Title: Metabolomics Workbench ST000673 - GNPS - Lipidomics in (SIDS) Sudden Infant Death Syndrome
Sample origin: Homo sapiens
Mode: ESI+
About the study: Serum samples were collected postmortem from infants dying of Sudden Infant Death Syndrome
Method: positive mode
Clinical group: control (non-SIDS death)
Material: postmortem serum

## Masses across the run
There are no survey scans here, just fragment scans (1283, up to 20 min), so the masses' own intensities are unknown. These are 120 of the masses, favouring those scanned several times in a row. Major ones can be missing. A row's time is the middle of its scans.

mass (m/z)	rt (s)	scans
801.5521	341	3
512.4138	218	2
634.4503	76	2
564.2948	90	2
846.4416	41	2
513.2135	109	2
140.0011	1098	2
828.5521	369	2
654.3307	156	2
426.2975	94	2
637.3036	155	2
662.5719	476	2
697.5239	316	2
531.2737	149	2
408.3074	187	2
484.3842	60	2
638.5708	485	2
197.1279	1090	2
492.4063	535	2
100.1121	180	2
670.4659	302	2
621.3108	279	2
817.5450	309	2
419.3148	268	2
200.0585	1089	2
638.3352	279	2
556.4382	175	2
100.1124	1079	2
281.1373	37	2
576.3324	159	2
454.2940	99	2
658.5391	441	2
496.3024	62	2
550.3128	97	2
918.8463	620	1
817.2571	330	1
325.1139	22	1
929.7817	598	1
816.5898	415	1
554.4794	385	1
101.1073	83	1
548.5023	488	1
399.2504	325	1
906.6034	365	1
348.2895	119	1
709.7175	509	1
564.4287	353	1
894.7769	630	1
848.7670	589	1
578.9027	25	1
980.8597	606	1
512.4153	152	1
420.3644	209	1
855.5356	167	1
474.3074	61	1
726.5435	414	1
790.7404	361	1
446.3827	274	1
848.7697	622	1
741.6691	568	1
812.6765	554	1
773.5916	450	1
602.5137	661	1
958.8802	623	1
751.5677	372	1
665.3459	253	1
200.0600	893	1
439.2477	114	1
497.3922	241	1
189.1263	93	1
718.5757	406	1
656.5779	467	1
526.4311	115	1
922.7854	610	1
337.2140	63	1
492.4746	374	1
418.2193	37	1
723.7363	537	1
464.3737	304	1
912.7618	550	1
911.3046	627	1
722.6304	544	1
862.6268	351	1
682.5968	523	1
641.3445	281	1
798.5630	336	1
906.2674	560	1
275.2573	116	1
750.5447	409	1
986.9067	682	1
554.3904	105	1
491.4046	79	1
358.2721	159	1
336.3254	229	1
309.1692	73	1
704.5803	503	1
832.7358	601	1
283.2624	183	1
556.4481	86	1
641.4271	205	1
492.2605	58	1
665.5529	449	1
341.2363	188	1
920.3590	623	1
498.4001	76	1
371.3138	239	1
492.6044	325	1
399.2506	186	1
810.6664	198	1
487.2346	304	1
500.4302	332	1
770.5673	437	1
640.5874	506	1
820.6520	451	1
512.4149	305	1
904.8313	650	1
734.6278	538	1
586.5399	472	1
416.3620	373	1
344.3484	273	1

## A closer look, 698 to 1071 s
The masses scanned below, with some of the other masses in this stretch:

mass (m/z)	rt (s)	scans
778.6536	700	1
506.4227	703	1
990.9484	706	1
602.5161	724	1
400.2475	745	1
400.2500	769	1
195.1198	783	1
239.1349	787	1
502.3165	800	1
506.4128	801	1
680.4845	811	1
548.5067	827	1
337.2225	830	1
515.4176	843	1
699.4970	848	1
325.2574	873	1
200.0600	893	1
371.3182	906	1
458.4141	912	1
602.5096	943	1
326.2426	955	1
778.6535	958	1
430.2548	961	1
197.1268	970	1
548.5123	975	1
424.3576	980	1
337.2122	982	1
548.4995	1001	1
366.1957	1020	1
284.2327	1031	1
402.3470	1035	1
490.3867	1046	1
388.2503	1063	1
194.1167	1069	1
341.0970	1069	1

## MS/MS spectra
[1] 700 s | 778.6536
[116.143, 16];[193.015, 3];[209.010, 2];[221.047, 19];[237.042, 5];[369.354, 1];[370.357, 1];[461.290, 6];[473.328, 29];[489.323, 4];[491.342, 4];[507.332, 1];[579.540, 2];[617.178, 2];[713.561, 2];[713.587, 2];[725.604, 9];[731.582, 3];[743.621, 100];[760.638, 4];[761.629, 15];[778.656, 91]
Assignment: Precursor loses NH3 to 761.629. Small ions: 116.143 C7H18N+.

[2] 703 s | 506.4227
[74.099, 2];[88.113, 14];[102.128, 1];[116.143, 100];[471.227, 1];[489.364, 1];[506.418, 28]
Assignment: Ranked ion formulas (unconfirmed): C28H60NO4S+ 0.10. Small ions: 116.143 C7H18N+.

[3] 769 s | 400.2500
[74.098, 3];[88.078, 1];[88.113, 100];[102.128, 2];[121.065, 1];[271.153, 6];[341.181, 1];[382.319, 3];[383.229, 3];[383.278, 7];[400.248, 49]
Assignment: Ranked ion formulas (unconfirmed): C21H38NO4S+ 0.36. Small ions: 88.113 C5H14N+.

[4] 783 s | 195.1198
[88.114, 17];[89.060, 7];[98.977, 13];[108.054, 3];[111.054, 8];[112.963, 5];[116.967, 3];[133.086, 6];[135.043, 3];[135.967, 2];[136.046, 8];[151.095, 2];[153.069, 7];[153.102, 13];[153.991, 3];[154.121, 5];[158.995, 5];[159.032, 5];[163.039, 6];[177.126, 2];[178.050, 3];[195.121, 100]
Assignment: Precursor loses C3H9N to 136.046.

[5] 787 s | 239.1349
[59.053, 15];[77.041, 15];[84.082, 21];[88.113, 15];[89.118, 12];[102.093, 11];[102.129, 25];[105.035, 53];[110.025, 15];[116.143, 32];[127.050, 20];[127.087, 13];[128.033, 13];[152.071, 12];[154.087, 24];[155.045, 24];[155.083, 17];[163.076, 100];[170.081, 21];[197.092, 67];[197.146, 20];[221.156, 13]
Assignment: Small ions: 116.143 C7H18N+.

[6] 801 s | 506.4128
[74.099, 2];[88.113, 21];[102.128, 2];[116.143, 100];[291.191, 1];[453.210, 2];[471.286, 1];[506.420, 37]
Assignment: Small ions: 116.143 C7H18N+, 88.113 C5H14N+.

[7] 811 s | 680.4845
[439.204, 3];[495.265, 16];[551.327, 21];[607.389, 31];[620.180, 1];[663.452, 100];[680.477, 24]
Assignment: Likely Tris(2,4-di-tert-butylphenyl)phosphate, CC(C)(C)c1ccc(OP(=O)(Oc2ccc(C(C)(C)C)cc2C(C)(C)C)Oc2ccc(C(C)(C)C)cc2C(C)(C)C)c(C(C)(C)C)c1 or a close isomer (C42H63O4P, [M+NH4]+).
Assigned peaks: m/z 495.265 C30H40O4P+ loss of C12H27N; m/z 551.327 C34H48O4P+ loss of C8H19N; m/z 607.389 C38H56O4P+ loss of C4H11N; m/z 663.452 C42H64O4P+ loss of NH3; m/z 680.477 precursor
Possible structures for C42H63O4P [M+NH4]+ (probability): Tris(2,4-di-tert-butylphenyl)phosphate, CC(C)(C)c1ccc(OP(=O)(Oc2ccc(C(C)(C)C)cc2C(C)(C)C)Oc2ccc(C(C)(C)C)cc2C(C)(C)C)c(C(C)(C)C)c1: 36%; tris(3,5-ditert-butylphenyl) phosphate, CC(C)(C)c1cc(OP(=O)(Oc2cc(C(C)(C)C)cc(C(C)(C)C)c2)Oc2cc(C(C)(C)C)cc(C(C)(C)C)c2)cc(C(C)(C)C)c1: 4%; something else: 60%

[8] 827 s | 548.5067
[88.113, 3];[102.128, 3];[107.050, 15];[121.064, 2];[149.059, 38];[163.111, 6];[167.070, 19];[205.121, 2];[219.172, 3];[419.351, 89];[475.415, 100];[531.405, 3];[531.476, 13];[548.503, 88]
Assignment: Likely Irganox 1076, CCCCCCCCCCCCCCCCCCOC(=O)CCc1cc(C(C)(C)C)c(O)c(C(C)(C)C)c1 or a close isomer (C35H62O3, [M+NH4]+). Likely class: Fatty Acyls.
Assigned peaks: m/z 107.050 C7H7O+; m/z 149.059 C9H9O2+; m/z 167.070 C9H11O3+; m/z 419.351 C27H47O3+ loss of C8H19N; m/z 475.415 C31H55O3+ loss of C4H11N; m/z 531.476 C35H63O3+ loss of NH3; m/z 548.503 precursor
Possible structures for C35H62O3 [M+NH4]+ (probability): Irganox 1076, CCCCCCCCCCCCCCCCCCOC(=O)CCc1cc(C(C)(C)C)c(O)c(C(C)(C)C)c1: 41%; something else: 59%

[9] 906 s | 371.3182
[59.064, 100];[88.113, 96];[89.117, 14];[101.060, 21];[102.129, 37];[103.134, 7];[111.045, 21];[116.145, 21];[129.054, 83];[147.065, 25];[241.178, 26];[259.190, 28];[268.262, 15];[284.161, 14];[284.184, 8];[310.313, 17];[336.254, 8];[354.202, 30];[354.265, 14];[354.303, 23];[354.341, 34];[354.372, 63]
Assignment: Small ions: 102.129 C6H16N+, 101.060 C5H9O2+.

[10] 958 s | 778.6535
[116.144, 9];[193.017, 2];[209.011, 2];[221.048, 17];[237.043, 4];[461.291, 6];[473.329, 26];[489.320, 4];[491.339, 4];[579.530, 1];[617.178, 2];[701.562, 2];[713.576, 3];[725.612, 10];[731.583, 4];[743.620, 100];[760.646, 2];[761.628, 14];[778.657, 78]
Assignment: Precursor loses NH3 to 761.628, H2O + NH3 to 743.620. Small ions: 116.144 C7H18N+.

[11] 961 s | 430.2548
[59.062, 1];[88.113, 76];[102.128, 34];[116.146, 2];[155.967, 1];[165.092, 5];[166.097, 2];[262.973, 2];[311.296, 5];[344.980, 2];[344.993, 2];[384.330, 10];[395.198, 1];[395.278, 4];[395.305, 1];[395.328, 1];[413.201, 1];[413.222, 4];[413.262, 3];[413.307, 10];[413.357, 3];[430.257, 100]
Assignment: Small ions: 165.092 C10H13O2+, 102.128 C6H16N+.

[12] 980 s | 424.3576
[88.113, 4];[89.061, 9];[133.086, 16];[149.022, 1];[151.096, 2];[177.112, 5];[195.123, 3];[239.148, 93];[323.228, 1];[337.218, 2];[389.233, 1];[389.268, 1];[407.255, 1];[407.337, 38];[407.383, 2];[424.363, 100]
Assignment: Small ions: 133.086 C6H13O3+, 89.061 C4H9O2+.

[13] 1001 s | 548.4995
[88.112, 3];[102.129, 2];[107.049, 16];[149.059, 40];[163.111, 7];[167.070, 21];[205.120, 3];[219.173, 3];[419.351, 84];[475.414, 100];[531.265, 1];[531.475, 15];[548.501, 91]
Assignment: Likely Irganox 1076, CCCCCCCCCCCCCCCCCCOC(=O)CCc1cc(C(C)(C)C)c(O)c(C(C)(C)C)c1 or a close isomer (C35H62O3, [M+NH4]+).
Assigned peaks: m/z 107.049 C7H7O+; m/z 149.059 C9H9O2+; m/z 167.070 C9H11O3+; m/z 419.351 C27H47O3+ loss of C8H19N; m/z 475.414 C31H55O3+ loss of C4H11N; m/z 531.475 C35H63O3+ loss of NH3; m/z 548.501 precursor
Possible structures for C35H62O3 [M+NH4]+ (probability): Irganox 1076, CCCCCCCCCCCCCCCCCCOC(=O)CCc1cc(C(C)(C)C)c(O)c(C(C)(C)C)c1: 39%; octadecyl 3-(2,3-ditert-butyl-4-hydroxyphenyl)propanoate, CCCCCCCCCCCCCCCCCCOC(=O)CCc1ccc(O)c(C(C)(C)C)c1C(C)(C)C: 3%; something else: 58%

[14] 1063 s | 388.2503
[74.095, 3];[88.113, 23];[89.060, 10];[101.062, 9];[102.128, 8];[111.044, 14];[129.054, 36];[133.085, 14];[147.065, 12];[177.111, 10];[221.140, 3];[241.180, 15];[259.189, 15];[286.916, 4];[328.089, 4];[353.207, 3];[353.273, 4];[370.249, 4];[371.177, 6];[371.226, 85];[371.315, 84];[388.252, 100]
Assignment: Small ions: 102.128 C6H16N+, 89.060 C4H9O2+.

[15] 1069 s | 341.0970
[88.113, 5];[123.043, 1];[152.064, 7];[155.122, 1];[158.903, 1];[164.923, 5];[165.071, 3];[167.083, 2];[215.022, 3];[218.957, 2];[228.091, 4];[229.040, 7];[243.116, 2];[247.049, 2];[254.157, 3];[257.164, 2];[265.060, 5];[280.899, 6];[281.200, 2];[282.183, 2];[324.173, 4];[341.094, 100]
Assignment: Small ions: 88.113 C5H14N+.

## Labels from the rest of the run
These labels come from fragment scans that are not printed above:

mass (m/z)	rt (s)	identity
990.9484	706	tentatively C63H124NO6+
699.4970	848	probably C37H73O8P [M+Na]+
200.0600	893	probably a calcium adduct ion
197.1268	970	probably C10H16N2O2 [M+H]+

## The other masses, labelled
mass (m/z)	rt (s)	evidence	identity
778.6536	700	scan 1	not assigned
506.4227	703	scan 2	not assigned
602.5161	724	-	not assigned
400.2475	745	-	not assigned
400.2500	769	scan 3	not assigned
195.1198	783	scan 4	not assigned
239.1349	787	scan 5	not assigned
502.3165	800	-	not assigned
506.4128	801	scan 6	not assigned
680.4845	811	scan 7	likely Tris(2,4-di-tert-butylphenyl)phosphate or an isomer, C42H63O4P [M+NH4]+, usually a lab contaminant
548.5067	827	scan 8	likely Irganox 1076 or an isomer, C35H62O3 [M+NH4]+, usually a lab contaminant
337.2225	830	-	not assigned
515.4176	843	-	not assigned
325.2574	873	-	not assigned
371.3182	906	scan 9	not assigned
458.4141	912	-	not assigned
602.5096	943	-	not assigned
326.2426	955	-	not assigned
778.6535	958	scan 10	not assigned
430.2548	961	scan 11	not assigned
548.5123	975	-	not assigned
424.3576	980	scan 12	not assigned
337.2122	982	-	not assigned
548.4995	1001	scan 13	likely Irganox 1076 or an isomer, C35H62O3 [M+NH4]+, usually a lab contaminant
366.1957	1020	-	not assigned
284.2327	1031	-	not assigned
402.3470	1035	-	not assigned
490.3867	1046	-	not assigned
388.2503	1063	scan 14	not assigned
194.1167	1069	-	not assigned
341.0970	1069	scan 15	not assigned